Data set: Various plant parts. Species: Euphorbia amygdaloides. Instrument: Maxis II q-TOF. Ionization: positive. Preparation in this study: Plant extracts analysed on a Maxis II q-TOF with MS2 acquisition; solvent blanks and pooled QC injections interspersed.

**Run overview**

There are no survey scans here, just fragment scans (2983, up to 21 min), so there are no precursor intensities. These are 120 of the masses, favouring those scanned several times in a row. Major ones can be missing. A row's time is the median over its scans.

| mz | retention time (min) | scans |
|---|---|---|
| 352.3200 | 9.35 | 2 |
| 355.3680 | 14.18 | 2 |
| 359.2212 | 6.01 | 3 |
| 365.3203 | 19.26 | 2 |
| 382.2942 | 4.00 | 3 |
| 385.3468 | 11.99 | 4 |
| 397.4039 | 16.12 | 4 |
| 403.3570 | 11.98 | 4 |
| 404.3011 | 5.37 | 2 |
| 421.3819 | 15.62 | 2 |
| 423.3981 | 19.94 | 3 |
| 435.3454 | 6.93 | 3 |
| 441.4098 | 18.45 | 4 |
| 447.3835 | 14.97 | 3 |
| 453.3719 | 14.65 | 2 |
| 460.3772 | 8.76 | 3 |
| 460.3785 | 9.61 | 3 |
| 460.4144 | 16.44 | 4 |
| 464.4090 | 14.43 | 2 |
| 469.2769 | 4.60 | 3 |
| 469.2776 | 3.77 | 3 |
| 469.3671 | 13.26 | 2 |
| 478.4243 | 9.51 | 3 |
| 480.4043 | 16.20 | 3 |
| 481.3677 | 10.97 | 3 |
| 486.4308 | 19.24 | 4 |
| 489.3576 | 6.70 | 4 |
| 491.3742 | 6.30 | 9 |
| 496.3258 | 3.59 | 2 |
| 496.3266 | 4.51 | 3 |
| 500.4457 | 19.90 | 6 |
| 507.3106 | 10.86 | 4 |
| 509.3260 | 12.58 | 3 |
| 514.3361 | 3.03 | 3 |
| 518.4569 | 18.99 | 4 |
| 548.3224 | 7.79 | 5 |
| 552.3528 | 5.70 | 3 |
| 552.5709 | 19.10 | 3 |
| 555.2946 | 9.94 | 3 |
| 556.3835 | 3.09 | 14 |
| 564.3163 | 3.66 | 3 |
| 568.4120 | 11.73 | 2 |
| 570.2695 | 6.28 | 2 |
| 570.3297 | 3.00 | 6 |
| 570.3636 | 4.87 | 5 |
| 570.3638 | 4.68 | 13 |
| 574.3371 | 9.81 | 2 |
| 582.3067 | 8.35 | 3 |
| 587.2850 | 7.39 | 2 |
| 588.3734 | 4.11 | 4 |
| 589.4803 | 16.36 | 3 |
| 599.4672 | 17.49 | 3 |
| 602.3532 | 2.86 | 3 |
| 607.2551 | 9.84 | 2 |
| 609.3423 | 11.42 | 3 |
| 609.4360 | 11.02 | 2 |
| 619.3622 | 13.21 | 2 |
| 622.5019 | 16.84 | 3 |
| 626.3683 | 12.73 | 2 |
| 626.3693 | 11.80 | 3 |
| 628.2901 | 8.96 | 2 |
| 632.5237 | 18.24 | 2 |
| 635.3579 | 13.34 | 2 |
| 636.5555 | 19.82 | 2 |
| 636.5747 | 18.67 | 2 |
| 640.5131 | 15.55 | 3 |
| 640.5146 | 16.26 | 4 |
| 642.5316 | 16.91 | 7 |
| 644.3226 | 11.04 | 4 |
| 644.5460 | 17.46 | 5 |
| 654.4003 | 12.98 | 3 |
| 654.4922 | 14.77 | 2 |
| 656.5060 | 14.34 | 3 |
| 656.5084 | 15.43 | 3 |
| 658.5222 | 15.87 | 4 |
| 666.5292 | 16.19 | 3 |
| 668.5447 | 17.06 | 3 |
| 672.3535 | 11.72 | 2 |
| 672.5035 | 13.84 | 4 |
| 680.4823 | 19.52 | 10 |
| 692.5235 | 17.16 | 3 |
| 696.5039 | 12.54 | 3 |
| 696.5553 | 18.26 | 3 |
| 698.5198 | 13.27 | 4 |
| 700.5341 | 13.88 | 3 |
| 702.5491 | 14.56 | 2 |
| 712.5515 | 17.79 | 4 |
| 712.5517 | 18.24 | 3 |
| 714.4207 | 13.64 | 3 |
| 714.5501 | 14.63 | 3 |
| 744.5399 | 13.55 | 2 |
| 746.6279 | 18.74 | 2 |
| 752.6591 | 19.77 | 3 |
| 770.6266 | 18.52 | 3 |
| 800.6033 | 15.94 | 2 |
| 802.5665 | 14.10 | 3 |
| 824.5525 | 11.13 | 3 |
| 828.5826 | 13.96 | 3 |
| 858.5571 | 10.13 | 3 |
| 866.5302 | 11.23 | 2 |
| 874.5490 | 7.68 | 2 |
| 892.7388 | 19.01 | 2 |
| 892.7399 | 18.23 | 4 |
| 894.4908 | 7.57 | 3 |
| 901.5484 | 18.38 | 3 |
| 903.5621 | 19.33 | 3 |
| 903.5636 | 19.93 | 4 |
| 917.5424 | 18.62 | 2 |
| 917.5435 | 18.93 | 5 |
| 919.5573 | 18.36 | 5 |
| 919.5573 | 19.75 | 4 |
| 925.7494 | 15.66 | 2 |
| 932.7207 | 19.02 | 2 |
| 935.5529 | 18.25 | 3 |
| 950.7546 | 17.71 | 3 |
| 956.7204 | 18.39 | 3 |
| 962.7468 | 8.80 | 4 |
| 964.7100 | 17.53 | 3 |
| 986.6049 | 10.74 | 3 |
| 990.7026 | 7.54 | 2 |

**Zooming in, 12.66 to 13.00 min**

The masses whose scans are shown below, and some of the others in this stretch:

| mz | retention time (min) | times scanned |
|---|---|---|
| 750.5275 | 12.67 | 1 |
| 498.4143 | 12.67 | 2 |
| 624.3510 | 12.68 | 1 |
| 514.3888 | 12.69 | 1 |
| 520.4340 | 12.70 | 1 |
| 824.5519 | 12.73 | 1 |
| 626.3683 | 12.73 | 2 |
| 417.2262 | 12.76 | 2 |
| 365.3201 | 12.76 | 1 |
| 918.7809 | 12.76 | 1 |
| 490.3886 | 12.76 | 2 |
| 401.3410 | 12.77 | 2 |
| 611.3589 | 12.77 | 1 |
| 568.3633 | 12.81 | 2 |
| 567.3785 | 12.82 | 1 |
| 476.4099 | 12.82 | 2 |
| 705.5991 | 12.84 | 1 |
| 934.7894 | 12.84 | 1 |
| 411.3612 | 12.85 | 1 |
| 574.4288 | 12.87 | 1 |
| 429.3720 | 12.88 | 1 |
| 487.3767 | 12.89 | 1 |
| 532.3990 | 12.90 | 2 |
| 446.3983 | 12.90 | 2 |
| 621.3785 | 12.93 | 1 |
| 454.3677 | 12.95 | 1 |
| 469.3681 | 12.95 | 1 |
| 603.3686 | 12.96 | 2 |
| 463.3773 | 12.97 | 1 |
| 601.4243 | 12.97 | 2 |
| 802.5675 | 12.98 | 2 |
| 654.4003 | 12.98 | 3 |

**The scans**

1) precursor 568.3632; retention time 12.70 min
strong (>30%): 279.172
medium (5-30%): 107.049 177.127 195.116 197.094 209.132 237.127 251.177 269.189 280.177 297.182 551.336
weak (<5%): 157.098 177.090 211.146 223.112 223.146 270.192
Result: Best ion formula, uncertain: C34H50NO6+.
Fragment ions: 551.336: C34H47O6+ loss of NH3; 279.172: C20H23O+; 269.189: C19H25O+; 251.177: C19H23+; 237.127: C17H17O+; 223.146: C17H19+; 211.146: C16H19+; 209.132: C16H17+; 197.094: C14H13O+; 195.116: C15H15+; 177.127: C12H17O+; 177.090: C11H13O2+; 107.049: C7H7O+

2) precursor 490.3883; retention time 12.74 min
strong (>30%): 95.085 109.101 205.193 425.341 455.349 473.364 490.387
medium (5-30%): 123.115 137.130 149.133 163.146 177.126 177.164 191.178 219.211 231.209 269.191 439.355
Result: Ion C30H52NO4+, likely [M+NH4]+ of C30H48O4; structure open.
Fragment ions: 490.387: C30H52NO4+ precursor; 455.349: C30H47O3+ loss of H2O + NH3; 425.341: C29H45O2+; 231.209: C17H27+; 205.193: C15H25+; 191.178: C14H23+; 177.126: C12H17O+; 149.133: C11H17+; 109.101: C8H13+; 95.085: C7H11+

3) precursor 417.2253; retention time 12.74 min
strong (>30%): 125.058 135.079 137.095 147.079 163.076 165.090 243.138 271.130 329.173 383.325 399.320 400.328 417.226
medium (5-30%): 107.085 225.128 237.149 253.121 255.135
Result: Best ion formula, uncertain: C24H33O6+.
Fragment ions: 417.226: C24H33O6+ precursor; 329.173: C20H25O4+ loss of C4H8O2; 271.130: C17H19O3+; 255.135: C17H19O2+; 253.121: C17H17O2+; 165.090: C10H13O2+; 147.079: C10H11O+; 137.095: C9H13O+; 135.079: C9H11O+; 125.058: C7H9O2+; 107.085: C8H11+

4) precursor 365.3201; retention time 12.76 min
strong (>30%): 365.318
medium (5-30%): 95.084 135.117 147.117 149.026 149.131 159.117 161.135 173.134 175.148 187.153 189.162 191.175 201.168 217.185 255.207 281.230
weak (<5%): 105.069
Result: Best ion formula, uncertain: C27H41+. Possibly formed in the source.

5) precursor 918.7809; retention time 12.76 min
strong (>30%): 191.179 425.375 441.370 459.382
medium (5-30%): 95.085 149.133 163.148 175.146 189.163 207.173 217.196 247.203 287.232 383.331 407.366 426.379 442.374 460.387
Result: Small ions: 95.085 C7H11+. Formula: undetermined. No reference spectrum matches.

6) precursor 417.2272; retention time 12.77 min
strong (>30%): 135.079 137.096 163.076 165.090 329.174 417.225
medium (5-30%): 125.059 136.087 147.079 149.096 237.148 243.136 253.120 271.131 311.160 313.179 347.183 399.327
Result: Best ion formula, uncertain: C24H33O6+.
Fragment ions: 417.225: C24H33O6+ precursor; 347.183: C20H27O5+ loss of C4H6O; 329.174: C20H25O4+ loss of C4H8O2; 313.179: C20H25O3+; 271.131: C17H19O3+; 253.120: C17H17O2+; 243.136: C16H19O2+; 237.148: C14H21O3+; 165.090: C10H13O2+; 149.096: C10H13O+; 147.079: C10H11O+; 137.096: C9H13O+; 136.087: C9H12O+•; 135.079: C9H11O+; 125.059: C7H9O2+

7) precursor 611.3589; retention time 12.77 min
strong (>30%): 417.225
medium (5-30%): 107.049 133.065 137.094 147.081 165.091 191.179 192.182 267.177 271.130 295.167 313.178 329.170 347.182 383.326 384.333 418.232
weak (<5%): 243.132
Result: Small ions: 165.091 C10H13O2+, 107.049 C7H7O+. Formula: undetermined. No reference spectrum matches.

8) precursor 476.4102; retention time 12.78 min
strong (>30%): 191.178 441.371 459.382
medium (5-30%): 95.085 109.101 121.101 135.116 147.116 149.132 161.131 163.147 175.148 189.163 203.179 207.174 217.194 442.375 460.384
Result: Ion C30H54NO3+, likely [M+NH4]+ of C30H50O3; structure open.
Fragment ions: 459.382: C30H51O3+ loss of NH3; 441.371: C30H49O2+ loss of H2O + NH3; 217.194: C16H25+; 203.179: C15H23+; 191.178: C14H23+; 189.163: C14H21+; 175.148: C13H19+; 163.147: C12H19+; 149.132: C11H17+; 147.116: C11H15+; 135.116: C10H15+; 109.101: C8H13+; 95.085: C7H11+

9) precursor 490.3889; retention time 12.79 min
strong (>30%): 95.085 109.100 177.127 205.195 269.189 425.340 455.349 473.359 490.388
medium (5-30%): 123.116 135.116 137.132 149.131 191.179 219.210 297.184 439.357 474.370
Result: Composition C30H52NO4+; not identified further.
Fragment ions: 490.388: C30H52NO4+ precursor; 474.370: C30H50O4+•; 473.359: C30H49O4+ loss of NH3; 455.349: C30H47O3+ loss of H2O + NH3; 425.340: C29H45O2+; 269.189: C19H25O+; 219.210: C16H27+; 205.195: C15H25+; 191.179: C14H23+; 177.127: C12H17O+; 149.131: C11H17+; 137.132: C10H17+; 135.116: C10H15+; 123.116: C9H15+; 109.100: C8H13+; 95.085: C7H11+

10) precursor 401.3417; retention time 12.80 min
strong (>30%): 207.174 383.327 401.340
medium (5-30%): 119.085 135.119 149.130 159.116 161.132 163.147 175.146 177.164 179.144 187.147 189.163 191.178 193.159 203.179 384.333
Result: Ion C27H45O2+, likely [M+H]+ of C27H44O2; structure open.
Fragment ions: 401.340: C27H45O2+ precursor; 383.327: C27H43O+ loss of H2O; 207.174: C14H23O+; 203.179: C15H23+; 191.178: C14H23+; 189.163: C14H21+; 187.147: C14H19+; 175.146: C13H19+; 163.147: C12H19+; 159.116: C12H15+; 119.085: C9H11+
Possible structures for C27H44O2 [M+H]+ (probability): CC1(C)C(O)CCC2(C)C1CCC1(C)C2CCC2C1(C)CCC1(C)CCC3OC321, p=10%; CC12CCC(=O)C1C1CCC3C4(C)CCC(O)C(C)(C)C4CCC3(C)C1(C)CC2, p=9%; none of these, p=81%

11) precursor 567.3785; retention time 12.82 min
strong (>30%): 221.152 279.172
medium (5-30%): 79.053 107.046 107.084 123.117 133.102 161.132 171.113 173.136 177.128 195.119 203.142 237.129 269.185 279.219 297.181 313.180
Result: Small ions: 123.117 C9H15+. Formula: undetermined. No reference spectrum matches.

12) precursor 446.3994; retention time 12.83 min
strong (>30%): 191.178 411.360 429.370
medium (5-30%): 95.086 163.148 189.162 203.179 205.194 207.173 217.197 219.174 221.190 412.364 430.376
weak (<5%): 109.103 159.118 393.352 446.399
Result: Ion C29H52NO2+, likely [M+NH4]+ of C29H48O2; structure open.
Fragment ions: 446.399: C29H52NO2+ precursor; 429.370: C29H49O2+ loss of NH3; 411.360: C29H47O+ loss of H2O + NH3; 219.174: C15H23O+; 207.173: C14H23O+; 205.194: C15H25+; 203.179: C15H23+; 191.178: C14H23+; 189.162: C14H21+; 163.148: C12H19+; 95.086: C7H11+

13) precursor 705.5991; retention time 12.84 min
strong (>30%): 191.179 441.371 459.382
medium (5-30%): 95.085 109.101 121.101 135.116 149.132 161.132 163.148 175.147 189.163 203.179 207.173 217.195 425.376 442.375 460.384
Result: Small ions: 163.148 C12H19+, 149.132 C11H17+, 135.116 C10H15+, 109.101 C8H13+, 95.085 C7H11+. Formula: undetermined. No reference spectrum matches.

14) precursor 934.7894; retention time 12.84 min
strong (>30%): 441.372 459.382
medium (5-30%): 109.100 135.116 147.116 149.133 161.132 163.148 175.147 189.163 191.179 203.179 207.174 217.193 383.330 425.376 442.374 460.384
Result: Small ions: 147.116 C11H15+, 135.116 C10H15+, 109.100 C8H13+. Formula: undetermined. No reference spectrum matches.

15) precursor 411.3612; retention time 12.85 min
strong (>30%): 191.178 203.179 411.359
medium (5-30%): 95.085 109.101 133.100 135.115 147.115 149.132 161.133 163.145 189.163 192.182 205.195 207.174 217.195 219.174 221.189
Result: Composition C29H47O+; not identified further. Likely class: Prenol lipids.
Fragment ions: 411.359: C29H47O+ precursor; 221.189: C15H25O+; 219.174: C15H23O+; 217.195: C16H25+; 207.174: C14H23O+; 205.195: C15H25+; 203.179: C15H23+; 191.178: C14H23+; 189.163: C14H21+; 149.132: C11H17+; 147.115: C11H15+; 109.101: C8H13+; 95.085: C7H11+

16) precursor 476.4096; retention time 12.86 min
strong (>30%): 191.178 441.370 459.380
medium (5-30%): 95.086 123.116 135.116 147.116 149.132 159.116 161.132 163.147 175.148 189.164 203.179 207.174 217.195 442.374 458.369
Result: Composition C30H54NO3+; not identified further.
Fragment ions: 459.380: C30H51O3+ loss of NH3; 441.370: C30H49O2+ loss of H2O + NH3; 217.195: C16H25+; 207.174: C14H23O+; 191.178: C14H23+; 175.148: C13H19+; 163.147: C12H19+; 159.116: C12H15+; 149.132: C11H17+; 147.116: C11H15+; 135.116: C10H15+; 123.116: C9H15+; 95.086: C7H11+

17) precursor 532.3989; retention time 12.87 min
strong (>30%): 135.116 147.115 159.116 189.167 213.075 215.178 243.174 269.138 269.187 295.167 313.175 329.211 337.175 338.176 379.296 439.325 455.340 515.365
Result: Best ion formula, uncertain: C32H54NO5+.

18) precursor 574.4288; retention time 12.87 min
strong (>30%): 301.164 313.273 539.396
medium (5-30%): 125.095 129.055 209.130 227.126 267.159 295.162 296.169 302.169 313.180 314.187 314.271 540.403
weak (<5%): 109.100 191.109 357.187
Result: Best ion formula, uncertain: C31H60NO8+.
Fragment ions: 313.273: C19H37O3+; 301.164: C15H25O6+; 296.169: C12H26NO7+; 227.126: C12H19O4+; 125.095: C8H13O+; 109.100: C8H13+

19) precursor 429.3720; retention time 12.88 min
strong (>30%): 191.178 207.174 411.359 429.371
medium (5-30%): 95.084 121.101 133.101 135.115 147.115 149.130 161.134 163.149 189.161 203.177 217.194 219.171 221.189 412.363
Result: Ion C29H49O2+, likely [M+H]+ of C29H48O2; structure open.
Fragment ions: 429.371: C29H49O2+ precursor; 411.359: C29H47O+ loss of H2O; 221.189: C15H25O+; 217.194: C16H25+; 207.174: C14H23O+; 203.177: C15H23+; 191.178: C14H23+; 135.115: C10H15+

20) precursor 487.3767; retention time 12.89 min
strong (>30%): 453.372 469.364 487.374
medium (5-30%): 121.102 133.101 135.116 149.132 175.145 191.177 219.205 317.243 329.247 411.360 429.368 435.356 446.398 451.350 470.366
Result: Composition C31H51O4+; not identified further.
Fragment ions: 487.374: C31H51O4+ precursor; 469.364: C31H49O3+ loss of H2O; 411.360: C29H47O+ loss of C2H4O3; 329.247: C22H33O2+; 149.132: C11H17+; 135.116: C10H15+

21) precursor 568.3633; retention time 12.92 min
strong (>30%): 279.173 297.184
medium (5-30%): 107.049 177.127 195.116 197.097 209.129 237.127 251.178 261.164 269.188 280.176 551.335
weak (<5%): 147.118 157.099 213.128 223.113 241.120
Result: Best ion formula, uncertain: C34H50NO6+.
Fragment ions: 551.335: C34H47O6+ loss of NH3; 297.184: C20H25O2+; 279.173: C20H23O+; 269.188: C19H25O+; 261.164: C20H21+; 251.178: C19H23+; 241.120: C16H17O2+; 237.127: C17H17O+; 195.116: C15H15+; 177.127: C12H17O+; 107.049: C7H7O+

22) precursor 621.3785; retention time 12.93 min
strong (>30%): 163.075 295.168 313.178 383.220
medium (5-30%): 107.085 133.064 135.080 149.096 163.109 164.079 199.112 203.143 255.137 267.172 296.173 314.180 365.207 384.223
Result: Best ion formula, uncertain: C38H53O7+.
Fragment ions: 383.220: C24H31O4+; 313.178: C20H25O3+; 295.168: C20H23O2+; 267.172: C19H23O+; 255.137: C17H19O2+; 203.143: C14H19O+; 163.075: C10H11O2+; 149.096: C10H13O+; 135.080: C9H11O+; 133.064: C9H9O+; 107.085: C8H11+

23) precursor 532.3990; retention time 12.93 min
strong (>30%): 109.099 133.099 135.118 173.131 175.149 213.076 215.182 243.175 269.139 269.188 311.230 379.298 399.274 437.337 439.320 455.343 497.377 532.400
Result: Best ion formula, uncertain: C32H54NO5+.

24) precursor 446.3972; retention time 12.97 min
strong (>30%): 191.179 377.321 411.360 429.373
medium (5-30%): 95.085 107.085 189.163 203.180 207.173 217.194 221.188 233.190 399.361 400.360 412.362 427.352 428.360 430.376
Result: Ion C29H52NO2+, likely [M+NH4]+ of C29H48O2; structure open.
Fragment ions: 411.360: C29H47O+ loss of H2O + NH3; 399.361: C28H47O+ loss of CH5NO; 221.188: C15H25O+; 217.194: C16H25+; 207.173: C14H23O+; 191.179: C14H23+; 189.163: C14H21+; 107.085: C8H11+; 95.085: C7H11+

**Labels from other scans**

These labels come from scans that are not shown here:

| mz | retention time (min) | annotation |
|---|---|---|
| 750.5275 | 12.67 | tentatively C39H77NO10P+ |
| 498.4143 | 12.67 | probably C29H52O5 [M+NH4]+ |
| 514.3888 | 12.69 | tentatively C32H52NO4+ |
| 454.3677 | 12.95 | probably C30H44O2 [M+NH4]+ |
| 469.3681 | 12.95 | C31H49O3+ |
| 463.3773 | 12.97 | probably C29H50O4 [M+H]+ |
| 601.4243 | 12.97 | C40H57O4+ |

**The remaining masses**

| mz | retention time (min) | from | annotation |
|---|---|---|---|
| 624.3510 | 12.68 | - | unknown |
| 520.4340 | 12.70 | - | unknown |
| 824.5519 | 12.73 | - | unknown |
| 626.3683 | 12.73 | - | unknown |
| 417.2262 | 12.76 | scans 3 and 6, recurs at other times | tentatively C24H33O6+ (perhaps background, or a peak's tail) |
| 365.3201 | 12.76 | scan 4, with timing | probably [M+H-2H2O]+ of the molecule that gives 401.3410 (C27H44O2) |
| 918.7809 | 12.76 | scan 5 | unknown |
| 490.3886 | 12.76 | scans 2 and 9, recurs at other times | probably C30H48O4 [M+NH4]+ (perhaps background, or a peak's tail) |
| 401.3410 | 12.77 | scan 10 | probably C27H44O2 [M+H]+ |
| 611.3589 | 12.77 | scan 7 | unknown |
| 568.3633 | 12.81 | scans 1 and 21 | tentatively C34H50NO6+ |
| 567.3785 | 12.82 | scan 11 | unknown |
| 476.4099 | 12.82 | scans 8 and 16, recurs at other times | probably C30H50O3 [M+NH4]+ (perhaps background, or a peak's tail) |
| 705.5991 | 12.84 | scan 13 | unknown |
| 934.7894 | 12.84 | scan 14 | unknown |
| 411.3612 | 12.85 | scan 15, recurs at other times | C29H47O+ (perhaps background, or a peak's tail) |
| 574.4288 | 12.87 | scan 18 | tentatively C31H60NO8+ |
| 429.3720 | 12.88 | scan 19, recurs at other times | probably C29H48O2 [M+H]+ (perhaps background, or a peak's tail) |
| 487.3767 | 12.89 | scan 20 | C31H51O4+ |
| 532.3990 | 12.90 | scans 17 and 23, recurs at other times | tentatively C32H54NO5+ (perhaps background, or a peak's tail) |
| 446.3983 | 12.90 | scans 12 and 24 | probably C29H48O2 [M+NH4]+ |
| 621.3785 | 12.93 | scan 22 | tentatively C38H53O7+ |
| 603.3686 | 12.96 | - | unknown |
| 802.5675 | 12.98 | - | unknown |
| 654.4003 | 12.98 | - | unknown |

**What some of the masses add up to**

- At 12.77 min, 2 masses probably come from one molecule, C27H44O2: 401.3410 [M+H]+ and 365.3201 [M+H-2H2O]+.